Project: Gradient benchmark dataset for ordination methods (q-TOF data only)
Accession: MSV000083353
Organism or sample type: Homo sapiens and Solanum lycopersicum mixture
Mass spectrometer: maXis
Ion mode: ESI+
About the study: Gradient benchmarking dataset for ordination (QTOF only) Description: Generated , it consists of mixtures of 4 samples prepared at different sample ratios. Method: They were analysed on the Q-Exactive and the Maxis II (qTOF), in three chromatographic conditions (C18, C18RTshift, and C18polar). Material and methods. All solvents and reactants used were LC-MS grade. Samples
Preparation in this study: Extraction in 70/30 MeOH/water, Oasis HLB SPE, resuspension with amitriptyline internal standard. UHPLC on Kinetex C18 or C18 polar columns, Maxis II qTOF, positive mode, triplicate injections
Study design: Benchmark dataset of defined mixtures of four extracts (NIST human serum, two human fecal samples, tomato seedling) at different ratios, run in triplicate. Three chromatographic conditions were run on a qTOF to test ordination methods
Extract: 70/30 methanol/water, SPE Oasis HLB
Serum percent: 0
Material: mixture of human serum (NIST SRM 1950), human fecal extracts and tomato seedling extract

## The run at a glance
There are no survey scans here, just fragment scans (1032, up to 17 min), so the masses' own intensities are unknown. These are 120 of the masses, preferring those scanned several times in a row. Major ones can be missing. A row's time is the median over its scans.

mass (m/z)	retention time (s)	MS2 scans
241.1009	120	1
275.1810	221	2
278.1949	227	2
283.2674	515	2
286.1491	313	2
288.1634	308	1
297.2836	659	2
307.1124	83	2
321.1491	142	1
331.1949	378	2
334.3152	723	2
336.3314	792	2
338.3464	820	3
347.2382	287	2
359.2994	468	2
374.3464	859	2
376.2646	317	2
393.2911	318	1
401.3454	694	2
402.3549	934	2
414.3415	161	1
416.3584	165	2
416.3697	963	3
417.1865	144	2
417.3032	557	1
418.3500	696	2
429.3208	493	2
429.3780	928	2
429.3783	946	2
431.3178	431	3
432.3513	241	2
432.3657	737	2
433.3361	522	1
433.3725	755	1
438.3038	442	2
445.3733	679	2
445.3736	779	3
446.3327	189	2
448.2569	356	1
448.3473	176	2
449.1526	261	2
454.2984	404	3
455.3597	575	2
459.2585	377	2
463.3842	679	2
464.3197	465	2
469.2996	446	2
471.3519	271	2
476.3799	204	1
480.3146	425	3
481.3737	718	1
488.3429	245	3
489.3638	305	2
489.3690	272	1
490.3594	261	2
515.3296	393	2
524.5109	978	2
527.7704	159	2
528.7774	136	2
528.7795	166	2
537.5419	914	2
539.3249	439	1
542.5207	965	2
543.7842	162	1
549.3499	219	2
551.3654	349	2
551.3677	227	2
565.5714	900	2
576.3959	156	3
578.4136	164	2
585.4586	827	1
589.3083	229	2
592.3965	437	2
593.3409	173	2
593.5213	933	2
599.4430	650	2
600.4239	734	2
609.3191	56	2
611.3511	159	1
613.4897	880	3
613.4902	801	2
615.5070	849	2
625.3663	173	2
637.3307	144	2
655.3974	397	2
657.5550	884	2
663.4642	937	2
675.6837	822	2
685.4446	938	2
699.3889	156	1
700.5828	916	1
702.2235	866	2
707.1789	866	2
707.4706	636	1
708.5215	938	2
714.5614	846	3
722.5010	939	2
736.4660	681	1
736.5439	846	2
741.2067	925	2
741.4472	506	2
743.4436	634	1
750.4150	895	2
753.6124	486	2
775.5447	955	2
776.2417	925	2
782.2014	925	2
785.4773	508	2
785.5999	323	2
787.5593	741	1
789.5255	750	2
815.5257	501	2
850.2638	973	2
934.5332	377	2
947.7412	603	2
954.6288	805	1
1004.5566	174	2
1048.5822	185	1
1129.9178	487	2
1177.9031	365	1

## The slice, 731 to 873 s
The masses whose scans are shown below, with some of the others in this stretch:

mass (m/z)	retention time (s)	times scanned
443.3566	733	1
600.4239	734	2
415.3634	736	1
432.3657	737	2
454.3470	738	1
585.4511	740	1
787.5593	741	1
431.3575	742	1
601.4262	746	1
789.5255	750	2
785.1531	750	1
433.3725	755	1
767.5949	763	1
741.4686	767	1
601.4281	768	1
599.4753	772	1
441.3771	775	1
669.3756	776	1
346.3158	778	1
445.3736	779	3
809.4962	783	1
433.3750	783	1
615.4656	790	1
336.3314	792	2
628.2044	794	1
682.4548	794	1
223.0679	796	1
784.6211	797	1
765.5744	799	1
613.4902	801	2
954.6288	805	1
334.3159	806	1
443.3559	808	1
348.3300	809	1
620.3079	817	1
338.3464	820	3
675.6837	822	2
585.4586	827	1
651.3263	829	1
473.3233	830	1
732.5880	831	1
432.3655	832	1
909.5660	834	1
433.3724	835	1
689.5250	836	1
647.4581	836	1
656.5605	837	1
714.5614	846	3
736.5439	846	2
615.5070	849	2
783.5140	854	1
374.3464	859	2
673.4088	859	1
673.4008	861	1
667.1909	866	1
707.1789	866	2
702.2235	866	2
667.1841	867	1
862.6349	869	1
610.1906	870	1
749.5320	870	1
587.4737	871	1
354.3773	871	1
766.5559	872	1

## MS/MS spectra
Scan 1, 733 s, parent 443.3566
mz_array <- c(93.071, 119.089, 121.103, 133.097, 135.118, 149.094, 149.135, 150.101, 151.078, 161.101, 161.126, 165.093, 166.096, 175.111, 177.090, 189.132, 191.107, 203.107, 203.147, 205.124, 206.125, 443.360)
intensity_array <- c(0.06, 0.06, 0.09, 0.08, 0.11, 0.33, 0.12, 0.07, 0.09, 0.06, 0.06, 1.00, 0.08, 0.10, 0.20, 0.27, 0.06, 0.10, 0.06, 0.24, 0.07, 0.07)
Best ion formula, uncertain: C29H47O3+. This scan alone may not settle the call. Some main peaks are unassigned, so the spectrum may be mixed.

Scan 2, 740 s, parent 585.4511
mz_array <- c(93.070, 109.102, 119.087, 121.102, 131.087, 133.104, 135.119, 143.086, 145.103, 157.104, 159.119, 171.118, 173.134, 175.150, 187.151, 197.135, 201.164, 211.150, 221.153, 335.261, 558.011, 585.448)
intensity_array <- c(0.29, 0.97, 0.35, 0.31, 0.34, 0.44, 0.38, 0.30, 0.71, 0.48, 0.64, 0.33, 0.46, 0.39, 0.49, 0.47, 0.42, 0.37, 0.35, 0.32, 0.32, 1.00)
Best ion formula, uncertain: C37H61O5+.
Peak formulas, by exact mass: m/z 585.448 C37H61O5+ (precursor); m/z 335.261 C21H35O3+; m/z 221.153 C14H21O2+; m/z 211.150 C16H19+; m/z 201.164 C15H21+; m/z 175.150 C13H19+; m/z 173.134 C13H17+; m/z 171.118 C13H15+; m/z 145.103 C11H13+; m/z 143.086 C11H11+; m/z 131.087 C10H11+; m/z 121.102 C9H13+; m/z 119.087 C9H11+; m/z 109.102 C8H13+; m/z 93.070 C7H9+

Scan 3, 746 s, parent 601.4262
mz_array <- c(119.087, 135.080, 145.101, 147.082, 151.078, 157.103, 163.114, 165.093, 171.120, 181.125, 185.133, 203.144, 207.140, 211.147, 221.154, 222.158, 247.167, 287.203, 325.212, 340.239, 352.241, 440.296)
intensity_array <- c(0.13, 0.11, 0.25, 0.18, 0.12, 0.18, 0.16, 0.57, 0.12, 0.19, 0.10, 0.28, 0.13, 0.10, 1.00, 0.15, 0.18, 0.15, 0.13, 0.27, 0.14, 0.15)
Best ion formula, uncertain: C40H57O4+. (p = 0.79).
Peak formulas, by exact mass: m/z 287.203 C19H27O2+; m/z 247.167 C16H23O2+; m/z 221.154 C14H21O2+; m/z 211.147 C16H19+; m/z 203.144 C14H19O+; m/z 185.133 C14H17+; m/z 157.103 C12H13+; m/z 145.101 C11H13+; m/z 135.080 C9H11O+; m/z 119.087 C9H11+

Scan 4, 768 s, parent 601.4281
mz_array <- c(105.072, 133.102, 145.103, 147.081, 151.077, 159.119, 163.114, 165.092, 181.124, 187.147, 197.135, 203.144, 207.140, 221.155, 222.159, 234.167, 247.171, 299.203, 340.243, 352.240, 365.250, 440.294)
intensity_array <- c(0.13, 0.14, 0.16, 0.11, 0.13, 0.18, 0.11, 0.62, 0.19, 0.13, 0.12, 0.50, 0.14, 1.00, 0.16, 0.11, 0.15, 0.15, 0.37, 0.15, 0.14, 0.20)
Best ion formula, uncertain: C40H57O4+. (p = 0.79).
Peak formulas, by exact mass: m/z 365.250 C25H33O2+; m/z 299.203 C20H27O2+; m/z 247.171 C16H23O2+; m/z 221.155 C14H21O2+; m/z 207.140 C13H19O2+; m/z 203.144 C14H19O+; m/z 187.147 C14H19+; m/z 181.124 C11H17O2+; m/z 165.092 C10H13O2+; m/z 151.077 C9H11O2+; m/z 147.081 C10H11O+; m/z 145.103 C11H13+; m/z 133.102 C10H13+; m/z 105.072 C8H9+

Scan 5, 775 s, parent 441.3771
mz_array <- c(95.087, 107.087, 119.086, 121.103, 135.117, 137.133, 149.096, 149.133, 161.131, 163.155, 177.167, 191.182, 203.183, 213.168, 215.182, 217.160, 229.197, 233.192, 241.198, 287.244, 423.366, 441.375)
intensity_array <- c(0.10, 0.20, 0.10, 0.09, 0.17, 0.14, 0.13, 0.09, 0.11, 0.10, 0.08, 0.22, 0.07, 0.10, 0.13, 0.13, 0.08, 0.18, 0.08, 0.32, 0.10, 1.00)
Best ion formula, uncertain: C30H49O2+. This scan alone may not settle the call. (p = 0.84).
Peak formulas, by exact mass: m/z 441.375 C30H49O2+ (precursor); m/z 423.366 C30H47O+ (loss of H2O); m/z 233.192 C16H25O+; m/z 229.197 C17H25+; m/z 217.160 C15H21O+; m/z 161.131 C12H17+; m/z 149.133 C11H17+; m/z 149.096 C10H13O+; m/z 137.133 C10H17+; m/z 135.117 C10H15+; m/z 119.086 C9H11+; m/z 107.087 C8H11+; m/z 95.087 C7H11+

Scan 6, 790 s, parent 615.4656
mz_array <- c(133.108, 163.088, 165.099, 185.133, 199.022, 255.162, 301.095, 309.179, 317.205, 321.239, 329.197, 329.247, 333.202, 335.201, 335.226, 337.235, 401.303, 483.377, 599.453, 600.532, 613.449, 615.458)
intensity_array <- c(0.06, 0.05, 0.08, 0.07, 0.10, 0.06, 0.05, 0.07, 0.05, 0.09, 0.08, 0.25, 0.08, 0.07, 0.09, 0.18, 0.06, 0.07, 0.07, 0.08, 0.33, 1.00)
Best ion formula, uncertain: C36H64NaO6+. This scan alone may not settle the call. (p = 0.72).
Peak formulas, by exact mass: m/z 615.458 C36H64NaO6+ (precursor); m/z 483.377 C30H52NaO3+; m/z 333.202 C18H30NaO4+; m/z 317.205 C18H30NaO3+; m/z 185.133 C14H17+

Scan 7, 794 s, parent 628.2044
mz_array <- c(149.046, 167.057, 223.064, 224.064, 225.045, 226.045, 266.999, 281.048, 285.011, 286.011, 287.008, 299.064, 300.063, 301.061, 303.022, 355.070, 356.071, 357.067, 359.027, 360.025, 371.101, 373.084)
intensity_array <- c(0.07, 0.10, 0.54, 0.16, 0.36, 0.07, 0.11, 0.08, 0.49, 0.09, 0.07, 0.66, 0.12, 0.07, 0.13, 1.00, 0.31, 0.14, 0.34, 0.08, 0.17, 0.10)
Likely siloxane background ion. (p = 0.95)

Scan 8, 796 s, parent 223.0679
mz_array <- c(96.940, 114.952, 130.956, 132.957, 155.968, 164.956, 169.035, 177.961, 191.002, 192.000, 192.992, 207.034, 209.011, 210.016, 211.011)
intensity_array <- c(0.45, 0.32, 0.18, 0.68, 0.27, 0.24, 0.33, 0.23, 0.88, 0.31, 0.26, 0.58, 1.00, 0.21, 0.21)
Likely iron adduct ion: FeC10H17NO+. This scan alone may not settle the call. (p = 0.63)

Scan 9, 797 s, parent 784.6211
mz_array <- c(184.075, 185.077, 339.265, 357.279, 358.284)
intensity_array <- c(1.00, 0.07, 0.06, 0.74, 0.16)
Best ion formula, uncertain: C45H87NO7P+. (p = 0.65).
Peak formulas, by exact mass: m/z 357.279 C24H37O2+

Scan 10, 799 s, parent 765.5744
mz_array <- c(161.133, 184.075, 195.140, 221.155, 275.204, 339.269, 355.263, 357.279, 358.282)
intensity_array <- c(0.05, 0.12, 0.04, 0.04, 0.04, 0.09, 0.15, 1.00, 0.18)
Best ion formula, uncertain: C48H77O7+. This scan alone may not settle the call. (p = 0.72).
Peak formulas, by exact mass: m/z 357.279 C24H37O2+; m/z 355.263 C24H35O2+; m/z 339.269 C24H35O+; m/z 221.155 C14H21O2+; m/z 195.140 C12H19O2+; m/z 161.133 C12H17+
Structure candidates, most likely first: 0.16 CC(CCC(=O)OC1CCC2(C)C(C1)CC(O)C1C2CCC2(C)C(C(C)CCC(=O)O)CCC12)C1CCC2C3C(=O)CC4CC(O)CCC4(C)C3CCC12C as [M+H]+; 0.06 CC(CCC(=O)O)C1CCC2C3C(O)CC4CC(OC(=O)CCC(C)C5CCC6C7C(O)CC8CC(O)CCC8(C)C7CC(O)C56C)CCC4(C)C3CCC12C as [M+H-H2O]+; 0.78 none of these

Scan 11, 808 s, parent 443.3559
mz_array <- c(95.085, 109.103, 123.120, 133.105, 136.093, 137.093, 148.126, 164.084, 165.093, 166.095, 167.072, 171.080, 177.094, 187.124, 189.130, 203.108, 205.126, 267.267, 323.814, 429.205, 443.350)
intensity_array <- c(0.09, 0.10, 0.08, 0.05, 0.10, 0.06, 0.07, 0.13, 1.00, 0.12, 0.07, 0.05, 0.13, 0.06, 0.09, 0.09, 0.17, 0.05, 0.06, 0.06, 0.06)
Best ion formula, uncertain: C29H47O3+. This scan alone may not settle the call. (p = 0.88).
Peak formulas, by exact mass: m/z 443.350 C29H47O3+ (precursor); m/z 267.267 C18H35O+; m/z 203.108 C13H15O2+; m/z 171.080 C12H11O+; m/z 167.072 C9H11O3+; m/z 165.093 C10H13O2+; m/z 109.103 C8H13+; m/z 95.085 C7H11+
Structure candidates for C29H48O4 [M+H-H2O]+, most likely first: 0.10 13'-carboxy-alpha-tocopherol, Cc1c(C)c2c(c(C)c1O)CCC(C)(CCCC(C)CCCC(C)CCCC(C)C(=O)O)O2; 0.90 none of these

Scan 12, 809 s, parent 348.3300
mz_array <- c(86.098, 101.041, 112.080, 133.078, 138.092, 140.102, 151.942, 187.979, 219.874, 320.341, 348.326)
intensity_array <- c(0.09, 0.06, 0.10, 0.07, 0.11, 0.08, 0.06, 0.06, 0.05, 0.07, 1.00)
Best ion formula, uncertain: C23H42NO+. This scan alone may not settle the call.

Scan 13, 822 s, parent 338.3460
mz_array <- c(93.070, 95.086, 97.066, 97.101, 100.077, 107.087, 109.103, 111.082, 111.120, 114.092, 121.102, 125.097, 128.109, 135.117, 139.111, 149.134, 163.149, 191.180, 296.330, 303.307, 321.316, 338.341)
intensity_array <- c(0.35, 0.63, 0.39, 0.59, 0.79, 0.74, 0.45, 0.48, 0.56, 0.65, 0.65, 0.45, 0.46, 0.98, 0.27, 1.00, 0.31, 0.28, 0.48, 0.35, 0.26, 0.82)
Tentatively the lipid FA 22:1 amide (C22H43NO, [M+H]+). (p = 0.65).
Peak formulas, by exact mass: m/z 338.341 C22H44NO+ (precursor); m/z 321.316 C22H41O+ (loss of NH3); m/z 303.307 C22H39+ (loss of H2O + NH3); m/z 296.330 C20H42N+ (loss of C2H2O); m/z 163.149 C12H19+; m/z 149.134 C11H17+; m/z 139.111 C9H15O+; m/z 135.117 C10H15+; m/z 125.097 C8H13O+; m/z 121.102 C9H13+; m/z 114.092 C6H12NO+; m/z 111.082 C7H11O+; m/z 107.087 C8H11+; m/z 100.077 C5H10NO+; m/z 97.101 C7H13+; m/z 97.066 C6H9O+; m/z 95.086 C7H11+; m/z 93.070 C7H9+

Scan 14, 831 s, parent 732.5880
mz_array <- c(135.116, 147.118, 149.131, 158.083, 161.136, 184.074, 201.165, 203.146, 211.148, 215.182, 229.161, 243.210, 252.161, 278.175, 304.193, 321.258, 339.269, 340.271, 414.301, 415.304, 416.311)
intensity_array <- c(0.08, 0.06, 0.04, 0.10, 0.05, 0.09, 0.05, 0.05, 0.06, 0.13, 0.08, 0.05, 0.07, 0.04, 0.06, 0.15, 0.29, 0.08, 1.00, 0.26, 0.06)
Likely formula C44H77NO7 ([M+H]+, ion C44H78NO7+). (p = 0.86).
Peak formulas, by exact mass: m/z 414.301 C26H40NO3+; m/z 339.269 C24H35O+; m/z 321.258 C24H33+; m/z 304.193 C18H26NO3+; m/z 278.175 C16H24NO3+; m/z 252.161 C14H22NO3+; m/z 243.210 C18H27+; m/z 229.161 C16H21O+; m/z 211.148 C16H19+; m/z 201.165 C15H21+; m/z 149.131 C11H17+; m/z 147.118 C11H15+; m/z 135.116 C10H15+
Structure candidates for C44H77NO7 [M+H]+, most likely first: 0.16 CCCCCCC(O)CCCCCCCCCCC(=O)OC1CCC2(C)C(CCC3C2CC(O)C2(C)C(C(C)CCC(=O)NCC(=O)O)CCC32)C1 (in silico); 0.84 none of these

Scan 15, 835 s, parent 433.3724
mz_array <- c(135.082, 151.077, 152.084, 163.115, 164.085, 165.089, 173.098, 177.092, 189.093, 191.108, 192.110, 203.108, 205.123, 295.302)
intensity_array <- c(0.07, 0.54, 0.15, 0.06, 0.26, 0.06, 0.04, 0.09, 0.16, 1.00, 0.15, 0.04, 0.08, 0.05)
Best ion formula, uncertain: C28H49O3+. (p = 0.62).
Peak formulas, by exact mass: m/z 295.302 C20H39O+; m/z 205.123 C13H17O2+; m/z 203.108 C13H15O2+; m/z 191.108 C12H15O2+; m/z 189.093 C12H13O2+; m/z 177.092 C11H13O2+; m/z 173.098 C12H13O+; m/z 151.077 C9H11O2+; m/z 135.082 C9H11O+
Structure candidates for C28H48O3 [M+H]+, most likely first: 0.10 13'-Hydroxy-gamma-tocopherol, Cc1c(O)cc2c(c1C)OC(C)(CCCC(C)CCCC(C)CCCC(C)CO)CC2; 0.03 Cc1c(O)cc2c(c1C)OC(C)(CCCC(C)CCCC(C)CCCC(C)C)C(O)C2 (in silico); 0.03 Cc1cc(O)c(C)c2c1OC(C)(CCCC(C)CCCC(C)CCCC(C)CO)CC2 (in silico); 0.84 none of these

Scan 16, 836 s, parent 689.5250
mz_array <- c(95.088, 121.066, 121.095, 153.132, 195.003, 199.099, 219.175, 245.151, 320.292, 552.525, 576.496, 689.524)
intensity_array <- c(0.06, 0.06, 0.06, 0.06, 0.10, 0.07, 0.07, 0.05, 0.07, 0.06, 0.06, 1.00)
Best ion formula, uncertain: C37H74N2O7P+. This scan alone may not settle the call. (p = 0.70).
Peak formulas, by exact mass: m/z 689.524 C37H74N2O7P+ (precursor); m/z 320.292 C21H38NO+; m/z 219.175 C15H23O+; m/z 121.066 C8H9O+

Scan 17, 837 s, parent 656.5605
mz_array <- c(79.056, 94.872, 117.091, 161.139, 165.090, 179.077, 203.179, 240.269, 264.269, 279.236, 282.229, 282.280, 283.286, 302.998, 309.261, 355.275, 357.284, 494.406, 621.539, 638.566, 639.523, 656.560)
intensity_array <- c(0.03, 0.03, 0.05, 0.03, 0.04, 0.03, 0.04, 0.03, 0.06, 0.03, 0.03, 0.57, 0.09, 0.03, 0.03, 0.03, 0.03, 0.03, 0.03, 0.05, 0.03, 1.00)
Best ion formula, uncertain: C42H74NO4+. This scan alone may not settle the call. (p = 0.77).
Peak formulas, by exact mass: m/z 656.560 C42H74NO4+ (precursor); m/z 309.261 C23H33+; m/z 282.280 C18H36NO+; m/z 264.269 C18H34N+; m/z 240.269 C16H34N+; m/z 203.179 C15H23+; m/z 165.090 C10H13O2+; m/z 117.091 C6H13O2+

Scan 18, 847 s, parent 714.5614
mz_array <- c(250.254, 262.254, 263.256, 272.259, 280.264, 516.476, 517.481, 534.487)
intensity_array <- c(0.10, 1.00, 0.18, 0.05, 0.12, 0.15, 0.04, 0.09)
Likely formula C40H75NO9 ([M+H]+, ion C40H76NO9+). (p = 0.99).
Peak formulas, by exact mass: m/z 534.487 C34H64NO3+; m/z 516.476 C34H62NO2+; m/z 280.264 C18H34NO+; m/z 272.259 C16H34NO2+; m/z 262.254 C18H32N+; m/z 250.254 C17H32N+

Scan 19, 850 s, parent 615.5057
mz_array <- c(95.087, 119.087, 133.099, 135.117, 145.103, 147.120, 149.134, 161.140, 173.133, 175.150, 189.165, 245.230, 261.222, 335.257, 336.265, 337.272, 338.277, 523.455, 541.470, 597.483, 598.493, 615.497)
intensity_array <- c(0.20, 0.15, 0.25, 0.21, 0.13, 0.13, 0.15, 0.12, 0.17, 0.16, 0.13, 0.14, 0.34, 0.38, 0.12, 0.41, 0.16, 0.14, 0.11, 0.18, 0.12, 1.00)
Likely formula C39H66O5 ([M+H]+, ion C39H67O5+). (p = 0.94).
Peak formulas, by exact mass: m/z 615.497 C39H67O5+ (precursor); m/z 597.483 C39H65O4+ (loss of H2O); m/z 523.455 C36H59O2+ (loss of C3H8O3); m/z 337.272 C21H37O3+; m/z 335.257 C21H35O3+; m/z 261.222 C18H29O+; m/z 189.165 C14H21+; m/z 175.150 C13H19+; m/z 173.133 C13H17+; m/z 149.134 C11H17+; m/z 135.117 C10H15+; m/z 119.087 C9H11+; m/z 95.087 C7H11+

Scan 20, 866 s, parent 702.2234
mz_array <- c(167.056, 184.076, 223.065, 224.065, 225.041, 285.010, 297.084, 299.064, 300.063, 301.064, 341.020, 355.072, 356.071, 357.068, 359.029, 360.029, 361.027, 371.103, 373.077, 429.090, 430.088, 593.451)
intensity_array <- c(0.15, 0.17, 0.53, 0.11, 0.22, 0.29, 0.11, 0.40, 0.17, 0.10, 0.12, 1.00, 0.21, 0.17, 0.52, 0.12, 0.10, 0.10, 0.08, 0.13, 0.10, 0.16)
Likely siloxane background ion. (p = 0.95)

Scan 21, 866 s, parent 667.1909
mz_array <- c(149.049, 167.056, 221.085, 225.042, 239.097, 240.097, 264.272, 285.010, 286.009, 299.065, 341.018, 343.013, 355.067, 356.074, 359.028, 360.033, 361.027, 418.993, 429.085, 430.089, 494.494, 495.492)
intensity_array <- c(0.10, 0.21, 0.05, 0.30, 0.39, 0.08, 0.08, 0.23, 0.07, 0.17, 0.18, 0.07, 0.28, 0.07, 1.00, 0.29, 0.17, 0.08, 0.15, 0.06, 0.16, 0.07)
Likely siloxane background ion. (p = 0.95)

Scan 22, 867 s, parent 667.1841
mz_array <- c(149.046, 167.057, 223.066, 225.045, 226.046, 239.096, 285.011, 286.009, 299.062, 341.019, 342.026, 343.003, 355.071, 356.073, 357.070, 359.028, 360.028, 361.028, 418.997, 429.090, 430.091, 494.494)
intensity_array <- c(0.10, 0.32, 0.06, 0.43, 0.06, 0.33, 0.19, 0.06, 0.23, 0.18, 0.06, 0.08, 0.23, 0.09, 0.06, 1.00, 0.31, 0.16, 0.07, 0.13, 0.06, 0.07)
Likely siloxane background ion. (p = 0.95)

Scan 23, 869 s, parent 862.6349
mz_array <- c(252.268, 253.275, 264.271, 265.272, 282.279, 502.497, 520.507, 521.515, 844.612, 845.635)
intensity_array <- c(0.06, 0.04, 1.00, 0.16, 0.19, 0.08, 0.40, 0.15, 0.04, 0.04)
Likely formula C46H87NO13 ([M+H]+, ion C46H88NO13+). (p = 0.97).
Peak formulas, by exact mass: m/z 844.612 C46H86NO12+ (loss of H2O); m/z 520.507 C34H66NO2+; m/z 502.497 C34H64NO+; m/z 282.279 C18H36NO+; m/z 264.271 C18H34N+; m/z 252.268 C17H34N+

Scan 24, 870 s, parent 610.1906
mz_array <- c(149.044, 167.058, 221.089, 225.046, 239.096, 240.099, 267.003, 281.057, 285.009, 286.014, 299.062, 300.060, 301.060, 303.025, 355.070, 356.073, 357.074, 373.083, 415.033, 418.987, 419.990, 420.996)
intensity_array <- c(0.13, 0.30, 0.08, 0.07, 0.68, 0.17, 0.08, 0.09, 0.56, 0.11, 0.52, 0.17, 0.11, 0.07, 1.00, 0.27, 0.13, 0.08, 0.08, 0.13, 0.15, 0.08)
Likely siloxane background ion. This scan alone may not settle the call. (p = 0.87)

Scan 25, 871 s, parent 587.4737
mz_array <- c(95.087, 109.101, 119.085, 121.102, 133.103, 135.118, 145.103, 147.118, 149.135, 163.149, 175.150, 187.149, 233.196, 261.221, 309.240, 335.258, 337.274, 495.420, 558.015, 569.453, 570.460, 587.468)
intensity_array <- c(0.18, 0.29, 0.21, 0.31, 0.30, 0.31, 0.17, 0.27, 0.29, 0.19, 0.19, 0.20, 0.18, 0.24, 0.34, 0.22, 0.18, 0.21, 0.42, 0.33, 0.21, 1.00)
Ion formula C37H63O5+; adduct and structure open. (p = 0.98).
Peak formulas, by exact mass: m/z 587.468 C37H63O5+ (precursor); m/z 569.453 C37H61O4+ (loss of H2O); m/z 495.420 C34H55O2+ (loss of C3H8O3); m/z 337.274 C21H37O3+; m/z 335.258 C21H35O3+; m/z 309.240 C19H33O3+; m/z 261.221 C18H29O+; m/z 187.149 C14H19+; m/z 175.150 C13H19+; m/z 163.149 C12H19+; m/z 147.118 C11H15+; m/z 135.118 C10H15+; m/z 121.102 C9H13+; m/z 119.085 C9H11+; m/z 109.101 C8H13+

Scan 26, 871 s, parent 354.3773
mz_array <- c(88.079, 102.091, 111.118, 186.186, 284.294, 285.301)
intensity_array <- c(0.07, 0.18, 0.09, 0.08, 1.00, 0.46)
Likely formula C23H47NO ([M+H]+, ion C23H48NO+). (p = 0.98).
Peak formulas, by exact mass: m/z 284.294 C18H38NO+ (loss of C5H10); m/z 186.186 C11H24NO+; m/z 111.118 C8H15+; m/z 102.091 C5H12NO+

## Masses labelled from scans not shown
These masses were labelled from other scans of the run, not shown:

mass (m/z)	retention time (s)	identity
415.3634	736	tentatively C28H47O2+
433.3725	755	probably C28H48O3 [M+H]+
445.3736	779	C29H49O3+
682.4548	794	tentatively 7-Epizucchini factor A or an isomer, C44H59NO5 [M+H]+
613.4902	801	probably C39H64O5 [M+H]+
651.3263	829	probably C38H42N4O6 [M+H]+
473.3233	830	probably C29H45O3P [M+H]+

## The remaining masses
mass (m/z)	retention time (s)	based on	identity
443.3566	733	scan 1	tentatively C29H47O3+ (the spectrum may be mixed)
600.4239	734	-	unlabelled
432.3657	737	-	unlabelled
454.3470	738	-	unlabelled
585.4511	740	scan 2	tentatively C37H61O5+
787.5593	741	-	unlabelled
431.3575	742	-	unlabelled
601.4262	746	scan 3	tentatively C40H57O4+
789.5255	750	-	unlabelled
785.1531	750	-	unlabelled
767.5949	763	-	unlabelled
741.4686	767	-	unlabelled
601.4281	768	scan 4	tentatively C40H57O4+
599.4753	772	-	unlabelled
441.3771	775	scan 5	tentatively C30H49O2+
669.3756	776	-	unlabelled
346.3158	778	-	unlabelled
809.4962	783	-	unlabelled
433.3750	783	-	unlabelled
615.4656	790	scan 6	tentatively C36H64NaO6+
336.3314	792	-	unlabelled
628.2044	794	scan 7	probably a siloxane background ion
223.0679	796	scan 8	probably an iron adduct ion
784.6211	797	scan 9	tentatively C45H87NO7P+
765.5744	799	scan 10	tentatively C48H77O7+
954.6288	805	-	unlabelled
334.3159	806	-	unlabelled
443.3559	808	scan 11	tentatively C29H47O3+
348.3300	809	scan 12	tentatively C23H42NO+
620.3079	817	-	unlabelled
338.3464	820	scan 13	tentatively FA 22:1 amide, C22H43NO [M+H]+, usually a lab contaminant
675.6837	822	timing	probably [2M+H]+ of the molecule that gives 338.3464 (tentatively FA 22:1 amide), usually a lab contaminant
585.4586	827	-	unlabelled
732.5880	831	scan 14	probably C44H77NO7 [M+H]+
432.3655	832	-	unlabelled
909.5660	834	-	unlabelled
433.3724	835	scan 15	tentatively C28H49O3+
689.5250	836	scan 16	tentatively C37H74N2O7P+
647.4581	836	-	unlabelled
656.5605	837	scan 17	tentatively C42H74NO4+
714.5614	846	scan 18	probably C40H75NO9 [M+H]+
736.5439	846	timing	probably [M+Na]+ of the molecule that gives 714.5614 (C40H75NO9)
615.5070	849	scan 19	probably C39H66O5 [M+H]+
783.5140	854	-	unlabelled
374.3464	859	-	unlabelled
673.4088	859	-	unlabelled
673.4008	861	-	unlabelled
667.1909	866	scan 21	probably a siloxane background ion
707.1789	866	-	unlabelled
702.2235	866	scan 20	probably a siloxane background ion
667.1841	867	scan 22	probably a siloxane background ion
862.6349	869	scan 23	probably C46H87NO13 [M+H]+
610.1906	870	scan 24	probably a siloxane background ion
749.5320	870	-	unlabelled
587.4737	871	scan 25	C37H63O5+
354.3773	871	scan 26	probably C23H47NO [M+H]+
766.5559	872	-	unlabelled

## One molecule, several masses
- At 820 s, 2 masses probably come from one molecule, tentatively FA 22:1 amide (C22H43NO), usually a lab contaminant: 338.3464 [M+H]+ and 675.6837 [2M+H]+.
- At 846 s, 2 masses probably come from one molecule, C40H75NO9: 714.5614 [M+H]+ and 736.5439 [M+Na]+.